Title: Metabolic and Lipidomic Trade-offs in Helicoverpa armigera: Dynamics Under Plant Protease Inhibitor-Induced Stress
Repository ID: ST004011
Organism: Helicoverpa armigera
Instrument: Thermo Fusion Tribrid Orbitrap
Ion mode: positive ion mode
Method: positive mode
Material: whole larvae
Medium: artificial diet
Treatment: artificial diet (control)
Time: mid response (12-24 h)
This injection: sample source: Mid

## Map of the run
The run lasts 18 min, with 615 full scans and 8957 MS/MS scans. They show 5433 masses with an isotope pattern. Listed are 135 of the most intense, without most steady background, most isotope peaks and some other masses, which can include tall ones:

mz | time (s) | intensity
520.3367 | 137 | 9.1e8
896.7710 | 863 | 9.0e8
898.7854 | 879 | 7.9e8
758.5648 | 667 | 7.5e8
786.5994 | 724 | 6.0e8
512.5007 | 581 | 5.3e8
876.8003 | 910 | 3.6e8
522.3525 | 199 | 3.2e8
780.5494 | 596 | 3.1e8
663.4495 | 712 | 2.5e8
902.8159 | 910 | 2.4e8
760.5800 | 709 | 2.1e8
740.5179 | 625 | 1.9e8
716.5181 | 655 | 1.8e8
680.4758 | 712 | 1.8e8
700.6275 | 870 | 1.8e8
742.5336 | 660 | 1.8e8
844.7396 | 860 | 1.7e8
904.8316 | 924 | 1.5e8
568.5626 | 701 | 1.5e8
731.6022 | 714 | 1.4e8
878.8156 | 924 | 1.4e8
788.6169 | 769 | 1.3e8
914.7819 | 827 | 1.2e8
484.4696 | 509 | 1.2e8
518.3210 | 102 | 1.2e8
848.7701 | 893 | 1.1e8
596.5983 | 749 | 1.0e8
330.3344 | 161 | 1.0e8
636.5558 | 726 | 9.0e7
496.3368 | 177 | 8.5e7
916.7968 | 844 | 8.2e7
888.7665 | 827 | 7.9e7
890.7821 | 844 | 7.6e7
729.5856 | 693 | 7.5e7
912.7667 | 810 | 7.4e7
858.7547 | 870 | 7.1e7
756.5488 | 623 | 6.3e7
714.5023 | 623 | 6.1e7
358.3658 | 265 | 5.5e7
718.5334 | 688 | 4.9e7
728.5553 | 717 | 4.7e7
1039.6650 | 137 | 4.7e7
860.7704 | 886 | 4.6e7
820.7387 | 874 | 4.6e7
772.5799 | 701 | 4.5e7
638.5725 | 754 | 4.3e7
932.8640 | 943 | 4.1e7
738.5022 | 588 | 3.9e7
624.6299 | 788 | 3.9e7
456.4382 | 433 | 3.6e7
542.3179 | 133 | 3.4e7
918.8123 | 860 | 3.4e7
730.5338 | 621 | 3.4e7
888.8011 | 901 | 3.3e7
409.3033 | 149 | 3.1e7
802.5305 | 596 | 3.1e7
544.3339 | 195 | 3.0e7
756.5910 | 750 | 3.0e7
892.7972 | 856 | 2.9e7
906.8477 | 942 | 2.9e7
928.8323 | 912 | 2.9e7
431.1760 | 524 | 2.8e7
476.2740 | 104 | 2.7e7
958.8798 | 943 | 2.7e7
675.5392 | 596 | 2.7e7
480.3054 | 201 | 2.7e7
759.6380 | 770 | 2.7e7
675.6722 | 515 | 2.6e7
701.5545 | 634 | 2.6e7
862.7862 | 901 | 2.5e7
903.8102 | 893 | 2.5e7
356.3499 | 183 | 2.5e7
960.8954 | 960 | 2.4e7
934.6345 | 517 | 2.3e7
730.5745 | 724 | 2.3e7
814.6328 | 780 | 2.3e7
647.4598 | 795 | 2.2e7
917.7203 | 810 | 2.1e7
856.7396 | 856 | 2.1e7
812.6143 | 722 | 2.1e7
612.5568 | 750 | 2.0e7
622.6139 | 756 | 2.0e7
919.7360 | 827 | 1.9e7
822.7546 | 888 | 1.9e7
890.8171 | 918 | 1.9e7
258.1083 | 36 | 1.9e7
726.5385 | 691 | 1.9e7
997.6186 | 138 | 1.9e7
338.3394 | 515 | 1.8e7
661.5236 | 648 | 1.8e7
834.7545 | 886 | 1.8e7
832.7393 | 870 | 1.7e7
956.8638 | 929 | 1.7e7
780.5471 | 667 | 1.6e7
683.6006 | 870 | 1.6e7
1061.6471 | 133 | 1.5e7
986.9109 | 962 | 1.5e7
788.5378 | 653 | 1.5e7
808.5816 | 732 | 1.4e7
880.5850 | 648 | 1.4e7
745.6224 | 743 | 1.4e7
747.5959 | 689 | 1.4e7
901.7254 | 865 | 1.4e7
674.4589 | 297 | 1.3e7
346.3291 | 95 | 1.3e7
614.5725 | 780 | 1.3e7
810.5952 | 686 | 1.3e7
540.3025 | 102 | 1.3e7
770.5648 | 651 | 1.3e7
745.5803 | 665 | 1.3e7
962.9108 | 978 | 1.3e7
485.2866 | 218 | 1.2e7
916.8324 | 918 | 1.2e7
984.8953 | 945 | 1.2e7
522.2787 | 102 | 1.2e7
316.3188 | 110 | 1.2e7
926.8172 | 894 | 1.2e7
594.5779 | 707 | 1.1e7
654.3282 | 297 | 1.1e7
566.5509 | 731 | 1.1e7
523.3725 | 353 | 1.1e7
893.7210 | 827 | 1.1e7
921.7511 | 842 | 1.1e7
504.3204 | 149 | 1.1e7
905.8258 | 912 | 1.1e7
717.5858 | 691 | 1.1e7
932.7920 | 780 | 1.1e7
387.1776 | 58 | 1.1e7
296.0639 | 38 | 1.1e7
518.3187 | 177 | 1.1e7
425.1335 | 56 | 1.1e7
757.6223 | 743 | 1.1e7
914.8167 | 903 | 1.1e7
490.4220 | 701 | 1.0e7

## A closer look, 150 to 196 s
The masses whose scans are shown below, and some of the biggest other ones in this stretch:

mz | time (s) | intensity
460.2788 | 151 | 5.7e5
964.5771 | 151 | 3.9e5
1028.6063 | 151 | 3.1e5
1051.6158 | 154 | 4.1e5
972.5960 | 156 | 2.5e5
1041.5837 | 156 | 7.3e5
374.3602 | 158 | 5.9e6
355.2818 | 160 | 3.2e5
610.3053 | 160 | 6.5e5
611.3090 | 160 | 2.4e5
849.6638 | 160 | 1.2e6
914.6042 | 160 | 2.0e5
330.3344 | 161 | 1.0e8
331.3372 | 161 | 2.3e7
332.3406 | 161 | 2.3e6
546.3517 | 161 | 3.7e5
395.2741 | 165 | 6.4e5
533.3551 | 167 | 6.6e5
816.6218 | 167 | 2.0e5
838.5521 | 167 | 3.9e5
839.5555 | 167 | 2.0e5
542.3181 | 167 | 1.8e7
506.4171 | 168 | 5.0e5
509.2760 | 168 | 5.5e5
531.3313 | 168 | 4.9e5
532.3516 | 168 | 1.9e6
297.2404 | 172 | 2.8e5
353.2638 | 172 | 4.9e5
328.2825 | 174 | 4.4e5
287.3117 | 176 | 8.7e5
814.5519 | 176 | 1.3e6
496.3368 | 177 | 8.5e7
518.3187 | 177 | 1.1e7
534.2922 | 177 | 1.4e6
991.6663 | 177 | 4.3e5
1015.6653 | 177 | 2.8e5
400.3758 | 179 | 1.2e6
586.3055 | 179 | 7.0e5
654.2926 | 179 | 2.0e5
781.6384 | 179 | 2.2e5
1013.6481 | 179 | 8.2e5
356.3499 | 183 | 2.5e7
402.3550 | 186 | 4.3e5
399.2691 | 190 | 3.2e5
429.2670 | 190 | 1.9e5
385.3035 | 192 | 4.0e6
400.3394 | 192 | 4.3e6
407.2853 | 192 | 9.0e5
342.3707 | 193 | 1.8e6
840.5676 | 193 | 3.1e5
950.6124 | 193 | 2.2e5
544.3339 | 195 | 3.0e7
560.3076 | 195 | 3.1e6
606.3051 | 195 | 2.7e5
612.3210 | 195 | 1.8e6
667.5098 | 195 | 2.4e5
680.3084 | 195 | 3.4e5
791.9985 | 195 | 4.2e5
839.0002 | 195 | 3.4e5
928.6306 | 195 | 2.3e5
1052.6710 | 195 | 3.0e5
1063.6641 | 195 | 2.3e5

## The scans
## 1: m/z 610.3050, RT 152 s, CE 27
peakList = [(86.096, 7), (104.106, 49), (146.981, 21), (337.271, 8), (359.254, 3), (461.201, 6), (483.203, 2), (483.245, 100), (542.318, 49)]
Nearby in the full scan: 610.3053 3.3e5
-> Low-mass fragments fit 104.106 C5H14NO+, 86.096 C5H12N+. Often a marker: 104.106 (choline); isomers are possible. Tentative formulas, best first: C27H48NO14+ 0.23.

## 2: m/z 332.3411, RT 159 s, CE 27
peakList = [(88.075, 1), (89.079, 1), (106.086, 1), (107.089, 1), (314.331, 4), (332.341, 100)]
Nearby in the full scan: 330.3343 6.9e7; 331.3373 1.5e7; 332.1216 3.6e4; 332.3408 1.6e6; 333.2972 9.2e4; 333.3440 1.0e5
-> Neutral losses: H2O to 314.331. Low-mass fragments fit 106.086 C4H12NO2+, 88.075 C4H10NO+.

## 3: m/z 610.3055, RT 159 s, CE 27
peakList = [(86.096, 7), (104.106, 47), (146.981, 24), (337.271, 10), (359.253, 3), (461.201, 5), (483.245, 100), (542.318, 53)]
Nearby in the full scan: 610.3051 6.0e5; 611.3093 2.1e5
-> Low-mass fragments fit 104.106 C5H14NO+, 86.096 C5H12N+. Often a marker: 104.106 (choline); isomers are possible. Tentative formulas, best first: C27H48NO14+ 0.29.

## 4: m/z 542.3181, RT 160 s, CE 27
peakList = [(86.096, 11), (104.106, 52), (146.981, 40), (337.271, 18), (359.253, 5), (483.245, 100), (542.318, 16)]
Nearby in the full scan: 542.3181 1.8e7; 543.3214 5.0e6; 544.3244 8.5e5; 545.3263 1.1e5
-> Likely formula C26H50NO7P ([M+Na]+, ion C26H50NNaO7P+). Class: Glycerophospholipids.
Peaks:
- 86.096: C5H12N+
- 104.106: C5H14NO+
- 146.981: C2H5NaO4P+
- 483.245: C23H41NaO7P+ (C3H9N lost)
- 542.318: C26H50NNaO7P+ precursor

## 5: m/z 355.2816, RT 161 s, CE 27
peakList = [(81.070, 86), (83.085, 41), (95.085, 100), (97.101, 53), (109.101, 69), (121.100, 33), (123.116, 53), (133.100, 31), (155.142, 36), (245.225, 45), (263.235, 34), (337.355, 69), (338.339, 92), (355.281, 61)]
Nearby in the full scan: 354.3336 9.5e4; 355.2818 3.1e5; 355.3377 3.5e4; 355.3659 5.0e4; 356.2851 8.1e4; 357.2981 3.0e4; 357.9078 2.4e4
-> Likely formula C21H38O4 ([M+H]+, ion C21H39O4+).
Peaks:
- 81.070: C6H9+
- 83.085: C6H11+
- 95.085: C7H11+
- 97.101: C7H13+
- 109.101: C8H13+
- 121.100: C9H13+
- 123.116: C9H15+
- 133.100: C10H13+
- 155.142: C10H19O+
- 245.225: C18H29+
- 263.235: C18H31O+ (C3H8O3 lost)
- 355.281: C21H39O4+ precursor

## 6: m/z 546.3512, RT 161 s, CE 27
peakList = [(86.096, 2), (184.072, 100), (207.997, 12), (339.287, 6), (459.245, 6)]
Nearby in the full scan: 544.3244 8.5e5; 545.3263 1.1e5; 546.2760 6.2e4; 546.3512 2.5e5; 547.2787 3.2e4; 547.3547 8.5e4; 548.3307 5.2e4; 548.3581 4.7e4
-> Likely formula C28H52NO7P ([M+H]+, ion C28H53NO7P+).
Peaks:
- 184.072: C5H15NO4P+
- 339.287: C21H39O3+
- 459.245: C23H40O7P+ (C5H13N lost)

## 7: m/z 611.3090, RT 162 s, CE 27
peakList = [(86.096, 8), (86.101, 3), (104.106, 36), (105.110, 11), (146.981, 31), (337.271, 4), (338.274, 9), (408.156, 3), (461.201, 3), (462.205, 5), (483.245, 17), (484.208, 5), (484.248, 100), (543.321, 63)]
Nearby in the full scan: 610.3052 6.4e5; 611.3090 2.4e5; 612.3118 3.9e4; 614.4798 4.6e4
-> Low-mass fragments fit 104.106 C5H14NO+, 86.096 C5H12N+. Often a marker: 104.106 (choline); isomers are possible.

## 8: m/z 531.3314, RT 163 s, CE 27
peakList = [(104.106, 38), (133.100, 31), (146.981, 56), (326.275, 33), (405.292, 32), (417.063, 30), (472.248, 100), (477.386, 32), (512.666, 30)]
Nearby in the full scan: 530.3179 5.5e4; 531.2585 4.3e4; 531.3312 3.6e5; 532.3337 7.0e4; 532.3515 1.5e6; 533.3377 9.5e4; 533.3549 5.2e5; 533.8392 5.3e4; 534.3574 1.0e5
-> Tentatively the lipid LPC 17:1 (C25H50NO7P, [M+Na]+). The selected precursor is its M+1 isotope peak.

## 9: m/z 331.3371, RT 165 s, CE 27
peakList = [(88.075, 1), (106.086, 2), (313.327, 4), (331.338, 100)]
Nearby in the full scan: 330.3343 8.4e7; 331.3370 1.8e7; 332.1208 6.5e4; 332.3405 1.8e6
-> Composition C20H44NO2+; not identified further. The selected precursor is its M+1 isotope peak.

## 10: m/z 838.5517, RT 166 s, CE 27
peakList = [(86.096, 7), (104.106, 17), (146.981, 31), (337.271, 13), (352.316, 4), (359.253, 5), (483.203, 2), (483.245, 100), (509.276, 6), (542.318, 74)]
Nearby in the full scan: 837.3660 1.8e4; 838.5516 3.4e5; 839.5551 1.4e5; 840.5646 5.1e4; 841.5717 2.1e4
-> Low-mass fragments fit 104.106 C5H14NO+, 86.096 C5H12N+. Often a marker: 104.106 (choline); isomers are possible.

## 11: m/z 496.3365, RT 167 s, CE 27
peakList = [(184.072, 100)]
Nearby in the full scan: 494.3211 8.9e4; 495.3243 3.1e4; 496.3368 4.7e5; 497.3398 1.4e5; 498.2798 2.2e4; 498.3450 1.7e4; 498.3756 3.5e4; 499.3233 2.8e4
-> Composition C24H51NO7P+; not identified further. Class: Glycerophospholipids.
Peaks:
- 184.072: C5H15NO4P+

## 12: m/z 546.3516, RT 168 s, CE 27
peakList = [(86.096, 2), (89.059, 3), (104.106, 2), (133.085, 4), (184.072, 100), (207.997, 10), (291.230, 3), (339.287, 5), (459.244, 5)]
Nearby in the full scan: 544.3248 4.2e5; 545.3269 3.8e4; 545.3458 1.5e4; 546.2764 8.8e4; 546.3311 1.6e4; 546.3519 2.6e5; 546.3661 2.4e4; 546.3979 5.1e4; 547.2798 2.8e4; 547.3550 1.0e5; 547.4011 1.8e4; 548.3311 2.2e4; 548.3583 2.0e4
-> Fragments are those of a lysophosphatidylcholine. Mass fits LPC 20:3, C28H52NO7P, as [M+H]+.
Peaks:
- 184.072: C5H15NO4P+
- 339.287: C21H39O3+
- 459.244: C23H40O7P+ (C5H13N lost)

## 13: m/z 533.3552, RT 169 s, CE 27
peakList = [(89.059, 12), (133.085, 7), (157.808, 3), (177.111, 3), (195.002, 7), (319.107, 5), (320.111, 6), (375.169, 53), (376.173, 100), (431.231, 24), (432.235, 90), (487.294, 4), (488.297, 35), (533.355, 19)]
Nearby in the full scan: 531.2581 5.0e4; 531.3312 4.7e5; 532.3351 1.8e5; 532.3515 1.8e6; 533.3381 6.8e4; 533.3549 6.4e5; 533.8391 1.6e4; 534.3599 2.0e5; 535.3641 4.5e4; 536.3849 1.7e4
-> Neutral losses: C2H7N to 488.297. Low-mass fragments fit 89.059 C4H9O2+.

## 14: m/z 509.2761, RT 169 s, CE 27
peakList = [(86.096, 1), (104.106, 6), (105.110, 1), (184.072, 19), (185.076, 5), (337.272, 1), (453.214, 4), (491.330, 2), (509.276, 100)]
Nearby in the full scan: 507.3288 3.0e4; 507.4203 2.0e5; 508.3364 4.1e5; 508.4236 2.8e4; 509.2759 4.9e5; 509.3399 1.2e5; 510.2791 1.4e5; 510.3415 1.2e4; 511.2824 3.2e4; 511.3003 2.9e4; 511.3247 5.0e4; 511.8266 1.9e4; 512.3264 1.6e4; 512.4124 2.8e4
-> Neutral losses: C4H8 to 453.214. Low-mass fragments fit 104.106 C5H14NO+. Often a marker: 104.106 (choline); isomers are possible.

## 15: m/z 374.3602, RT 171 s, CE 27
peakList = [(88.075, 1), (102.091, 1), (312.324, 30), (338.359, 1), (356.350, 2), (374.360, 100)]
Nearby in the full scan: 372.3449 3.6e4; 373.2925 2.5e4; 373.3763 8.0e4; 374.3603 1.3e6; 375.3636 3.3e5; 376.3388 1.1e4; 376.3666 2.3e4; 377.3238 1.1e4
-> Likely formula C22H47NO3 ([M+H]+, ion C22H48NO3+).
Chance of each structure for C22H47NO3 [M+H]+:
- 2-[hexadecyl-[2-(2-hydroxyethoxy)ethyl]amino]ethanol, CCCCCCCCCCCCCCCCN(CCO)CCOCCO (41%)
- something else (59%)
Peaks:
- 312.324: C20H42NO+ (C2H6O2 lost)
- 356.350: C22H46NO2+ (H2O lost)
- 374.360: C22H48NO3+ precursor

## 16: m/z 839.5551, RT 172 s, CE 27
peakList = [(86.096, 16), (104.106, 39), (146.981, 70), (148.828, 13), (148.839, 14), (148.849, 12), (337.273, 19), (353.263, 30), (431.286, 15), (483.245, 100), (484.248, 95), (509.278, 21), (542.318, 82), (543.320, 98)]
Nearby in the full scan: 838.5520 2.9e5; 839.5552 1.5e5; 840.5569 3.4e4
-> Low-mass fragments fit 104.106 C5H14NO+, 86.096 C5H12N+. Often a marker: 104.106 (choline), 86.096 (leucine or isoleucine immonium); isomers are possible.

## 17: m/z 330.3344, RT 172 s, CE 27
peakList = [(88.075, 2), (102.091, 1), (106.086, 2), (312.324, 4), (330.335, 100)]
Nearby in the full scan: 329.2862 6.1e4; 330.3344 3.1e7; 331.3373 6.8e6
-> Composition C20H44NO2+; not identified further. Class: Fatty Acyls.
Peaks:
- 312.324: C20H42NO+ (H2O lost)
- 330.335: C20H44NO2+ precursor

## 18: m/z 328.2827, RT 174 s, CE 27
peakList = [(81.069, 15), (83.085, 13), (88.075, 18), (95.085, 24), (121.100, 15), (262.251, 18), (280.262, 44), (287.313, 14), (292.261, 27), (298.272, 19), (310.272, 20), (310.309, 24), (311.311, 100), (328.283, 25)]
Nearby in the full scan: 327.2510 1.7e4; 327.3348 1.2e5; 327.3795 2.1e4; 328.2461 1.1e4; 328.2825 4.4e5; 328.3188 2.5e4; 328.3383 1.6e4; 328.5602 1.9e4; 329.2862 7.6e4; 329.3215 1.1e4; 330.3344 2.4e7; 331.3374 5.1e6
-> Ion formula probably C19H38NO3+.
Peaks:
- 81.069: C6H9+
- 83.085: C6H11+
- 88.075: C4H10NO+
- 95.085: C7H11+
- 121.100: C9H13+
- 262.251: C18H32N+
- 280.262: C18H34NO+ (CH4O2 lost)
- 292.261: C19H34NO+ (2 H2O lost)
- 298.272: C18H36NO2+ (CH2O lost)
- 310.272: C19H36NO2+ (H2O lost)
- 328.283: C19H38NO3+ precursor

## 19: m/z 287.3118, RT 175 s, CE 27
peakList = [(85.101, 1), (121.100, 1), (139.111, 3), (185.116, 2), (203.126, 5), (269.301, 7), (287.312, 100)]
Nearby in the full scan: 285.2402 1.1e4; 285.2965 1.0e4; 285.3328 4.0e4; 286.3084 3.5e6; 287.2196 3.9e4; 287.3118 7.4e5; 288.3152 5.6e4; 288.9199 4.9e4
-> Composition C18H40NO+; not identified further. The selected precursor is its M+1 isotope peak.

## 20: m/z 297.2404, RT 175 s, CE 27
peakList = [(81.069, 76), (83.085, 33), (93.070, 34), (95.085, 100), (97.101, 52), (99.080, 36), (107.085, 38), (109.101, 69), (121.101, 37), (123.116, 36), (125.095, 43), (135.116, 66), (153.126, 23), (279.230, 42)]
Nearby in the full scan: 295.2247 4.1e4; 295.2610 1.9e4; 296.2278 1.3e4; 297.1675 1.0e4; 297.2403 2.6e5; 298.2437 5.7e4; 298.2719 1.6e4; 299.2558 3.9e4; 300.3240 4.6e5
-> Composition C18H33O3+; not identified further.
Peaks:
- 81.069: C6H9+
- 83.085: C6H11+
- 93.070: C7H9+
- 95.085: C7H11+
- 97.101: C7H13+
- 99.080: C6H11O+
- 107.085: C8H11+
- 109.101: C8H13+
- 121.101: C9H13+
- 123.116: C9H15+
- 125.095: C8H13O+
- 135.116: C10H15+
- 153.126: C10H17O+
- 279.230: C18H31O2+ (H2O lost)

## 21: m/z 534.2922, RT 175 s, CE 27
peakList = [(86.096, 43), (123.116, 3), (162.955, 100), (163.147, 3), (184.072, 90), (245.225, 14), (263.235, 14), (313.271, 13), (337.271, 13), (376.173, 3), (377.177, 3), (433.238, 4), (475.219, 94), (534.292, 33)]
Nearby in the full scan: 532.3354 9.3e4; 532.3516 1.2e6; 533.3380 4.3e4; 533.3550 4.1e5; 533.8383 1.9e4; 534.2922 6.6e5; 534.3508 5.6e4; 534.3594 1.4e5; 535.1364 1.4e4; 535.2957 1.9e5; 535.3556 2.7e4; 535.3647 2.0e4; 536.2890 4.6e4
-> Comes out with scan 11, and together they fit one molecule, C24H50NO7P, as [M+H]+ there and [M+K]+ here. Tentatively the lipid LPC 16:0 (C24H50NO7P, [M+K]+).
Peaks:
- 86.096: C5H12N+
- 162.955: C2H5KO4P+
- 245.225: C18H29+
- 263.235: C18H31O+
- 313.271: C19H37O3+
- 337.271: C21H37O3+
- 475.219: C21H41KO7P+ (C3H9N lost)
- 534.292: C24H50KNO7P+ precursor

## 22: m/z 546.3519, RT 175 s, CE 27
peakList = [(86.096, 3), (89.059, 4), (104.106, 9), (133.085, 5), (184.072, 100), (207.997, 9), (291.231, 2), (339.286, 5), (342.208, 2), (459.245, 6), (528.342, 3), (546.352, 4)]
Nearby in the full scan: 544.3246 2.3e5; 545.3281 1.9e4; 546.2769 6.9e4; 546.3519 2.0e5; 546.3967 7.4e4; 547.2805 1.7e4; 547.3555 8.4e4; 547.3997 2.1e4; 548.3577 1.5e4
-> Fragments are those of a lysophosphatidylcholine. Mass fits LPC 20:3, C28H52NO7P, as [M+H]+.
Peaks:
- 104.106: C5H14NO+
- 184.072: C5H15NO4P+
- 339.286: C21H39O3+
- 459.245: C23H40O7P+ (C5H13N lost)
- 546.352: C28H53NO7P+ precursor

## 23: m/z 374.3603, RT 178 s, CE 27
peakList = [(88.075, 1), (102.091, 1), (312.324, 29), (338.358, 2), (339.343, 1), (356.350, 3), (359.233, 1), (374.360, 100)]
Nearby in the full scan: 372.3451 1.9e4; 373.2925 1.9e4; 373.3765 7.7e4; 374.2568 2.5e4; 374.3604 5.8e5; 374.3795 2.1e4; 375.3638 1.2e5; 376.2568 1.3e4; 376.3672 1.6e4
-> Likely formula C22H47NO3 ([M+H]+, ion C22H48NO3+).
Chance of each structure for C22H47NO3 [M+H]+:
- 2-[hexadecyl-[2-(2-hydroxyethoxy)ethyl]amino]ethanol, CCCCCCCCCCCCCCCCN(CCO)CCOCCO (41%)
- something else (59%)
Peaks:
- 88.075: C4H10NO+
- 312.324: C20H42NO+ (C2H6O2 lost)
- 356.350: C22H46NO2+ (H2O lost)
- 374.360: C22H48NO3+ precursor

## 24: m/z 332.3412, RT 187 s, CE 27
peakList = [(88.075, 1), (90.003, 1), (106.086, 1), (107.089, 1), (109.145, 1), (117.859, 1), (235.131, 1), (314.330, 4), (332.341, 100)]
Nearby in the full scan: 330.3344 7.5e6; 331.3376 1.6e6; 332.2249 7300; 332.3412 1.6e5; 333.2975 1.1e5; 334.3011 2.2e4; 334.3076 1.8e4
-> Neutral losses: H2O to 314.330. Low-mass fragments fit 106.086 C4H12NO2+, 88.075 C4H10NO+.

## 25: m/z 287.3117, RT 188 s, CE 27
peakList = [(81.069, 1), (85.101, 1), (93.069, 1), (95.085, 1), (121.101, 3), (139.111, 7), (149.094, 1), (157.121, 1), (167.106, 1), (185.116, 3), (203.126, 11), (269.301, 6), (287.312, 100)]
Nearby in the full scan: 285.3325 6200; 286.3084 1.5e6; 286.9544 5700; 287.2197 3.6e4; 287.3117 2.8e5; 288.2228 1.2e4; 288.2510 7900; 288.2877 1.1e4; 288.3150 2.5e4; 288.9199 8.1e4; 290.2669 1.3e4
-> Ion formula probably C18H40NO+. The selected precursor is its M+1 isotope peak.

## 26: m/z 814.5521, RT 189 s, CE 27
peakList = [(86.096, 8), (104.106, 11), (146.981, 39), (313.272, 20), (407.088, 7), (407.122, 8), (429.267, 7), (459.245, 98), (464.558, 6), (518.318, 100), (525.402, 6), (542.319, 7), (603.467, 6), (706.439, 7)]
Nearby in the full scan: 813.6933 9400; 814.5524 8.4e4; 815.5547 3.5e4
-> Low-mass fragments fit 104.106 C5H14NO+, 86.096 C5H12N+.

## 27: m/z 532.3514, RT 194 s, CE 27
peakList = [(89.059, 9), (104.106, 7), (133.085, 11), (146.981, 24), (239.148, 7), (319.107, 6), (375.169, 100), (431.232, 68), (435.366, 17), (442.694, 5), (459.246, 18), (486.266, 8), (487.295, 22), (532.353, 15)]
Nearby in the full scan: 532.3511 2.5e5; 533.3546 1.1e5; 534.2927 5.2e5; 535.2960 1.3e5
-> Ion formula probably C24H54NO9S+. This spectrum alone may not be enough to confirm it.
Peaks:
- 89.059: C4H9O2+
- 133.085: C6H13O3+
- 239.148: C10H23O6+
- 319.107: C10H23O9S+
- 375.169: C14H31O9S+
- 431.232: C18H39O9S+
- 435.366: C24H51O6+ (H3NO3S lost)
- 487.295: C22H47O9S+ (C2H7N lost)
- 532.353: C24H54NO9S+ precursor

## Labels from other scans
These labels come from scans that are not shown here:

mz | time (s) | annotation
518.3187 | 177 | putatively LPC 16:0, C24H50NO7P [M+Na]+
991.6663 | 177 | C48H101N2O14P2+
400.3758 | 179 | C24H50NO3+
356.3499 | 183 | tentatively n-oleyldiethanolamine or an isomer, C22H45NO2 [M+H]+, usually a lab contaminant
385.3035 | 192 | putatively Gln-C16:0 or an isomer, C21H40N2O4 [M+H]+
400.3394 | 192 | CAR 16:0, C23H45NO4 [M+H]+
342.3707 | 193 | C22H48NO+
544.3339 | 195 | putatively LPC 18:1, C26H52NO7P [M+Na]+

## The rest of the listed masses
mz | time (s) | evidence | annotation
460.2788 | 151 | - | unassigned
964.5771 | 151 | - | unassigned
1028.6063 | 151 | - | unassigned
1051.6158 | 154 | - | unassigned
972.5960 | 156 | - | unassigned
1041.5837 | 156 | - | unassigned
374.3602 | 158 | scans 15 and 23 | probably C22H47NO3 [M+H]+
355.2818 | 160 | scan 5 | probably C21H38O4 [M+H]+
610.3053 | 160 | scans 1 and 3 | unassigned
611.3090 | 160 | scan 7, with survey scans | probably an isotope peak of 610.3053
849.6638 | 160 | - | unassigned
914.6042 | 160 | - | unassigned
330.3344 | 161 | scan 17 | C20H44NO2+
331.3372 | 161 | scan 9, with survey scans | probably an isotope peak of 330.3344
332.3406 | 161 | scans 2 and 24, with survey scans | probably an isotope peak of 330.3344
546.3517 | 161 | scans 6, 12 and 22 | LPC 20:3, C28H52NO7P [M+H]+
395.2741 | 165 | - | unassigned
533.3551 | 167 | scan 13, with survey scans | probably an isotope peak of 532.3516
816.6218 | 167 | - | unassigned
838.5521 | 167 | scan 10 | unassigned
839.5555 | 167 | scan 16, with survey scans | probably an isotope peak of 838.5521
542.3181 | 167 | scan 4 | probably C26H50NO7P [M+Na]+
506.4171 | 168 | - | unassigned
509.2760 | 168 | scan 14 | unassigned
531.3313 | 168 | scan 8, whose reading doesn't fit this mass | unassigned
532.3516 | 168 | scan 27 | tentatively C24H54NO9S+
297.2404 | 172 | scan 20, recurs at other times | C18H33O3+ (perhaps background, or a peak's tail)
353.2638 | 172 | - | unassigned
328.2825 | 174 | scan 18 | tentatively C19H38NO3+
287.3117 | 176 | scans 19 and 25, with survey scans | probably an isotope peak of 286.3084
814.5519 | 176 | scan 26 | unassigned
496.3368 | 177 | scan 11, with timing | probably [M+H]+ of the molecule that gives 518.3187 (putatively LPC 16:0)
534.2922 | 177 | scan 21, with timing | probably [M+K]+ of the molecule that gives 518.3187 (putatively LPC 16:0)
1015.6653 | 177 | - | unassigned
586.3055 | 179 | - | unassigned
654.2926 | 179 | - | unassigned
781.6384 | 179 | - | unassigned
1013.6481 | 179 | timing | probably [2M+Na]+ of the molecule that gives 518.3187 (putatively LPC 16:0)
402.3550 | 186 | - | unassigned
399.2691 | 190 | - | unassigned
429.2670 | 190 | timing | probably [M+2Na-H]+ of the molecule that gives 385.3035 (putatively Gln-C16:0 or an isomer)
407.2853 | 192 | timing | probably [M+Na]+ of the molecule that gives 385.3035 (putatively Gln-C16:0 or an isomer)
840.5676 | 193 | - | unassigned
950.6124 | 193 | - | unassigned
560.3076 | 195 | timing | probably [M+K]+ of the molecule that gives 544.3339 (putatively LPC 18:1)
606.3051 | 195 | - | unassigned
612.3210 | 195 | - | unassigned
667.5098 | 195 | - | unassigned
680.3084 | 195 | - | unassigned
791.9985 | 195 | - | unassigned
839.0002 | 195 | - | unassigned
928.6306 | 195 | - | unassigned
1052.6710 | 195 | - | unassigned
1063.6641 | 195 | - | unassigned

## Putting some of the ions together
- At 177 s, 4 masses probably come from one molecule, putatively LPC 16:0 (C24H50NO7P): 518.3187 [M+Na]+, 496.3368 [M+H]+, 534.2922 [M+K]+ and 1013.6481 [2M+Na]+.
- At 192 s, 3 masses probably come from one molecule, putatively Gln-C16:0 or an isomer (C21H40N2O4): 385.3035 [M+H]+, 407.2853 [M+Na]+ and 429.2670 [M+2Na-H]+.
- At 195 s, 2 masses probably come from one molecule, putatively LPC 18:1 (C26H52NO7P): 544.3339 [M+Na]+ and 560.3076 [M+K]+.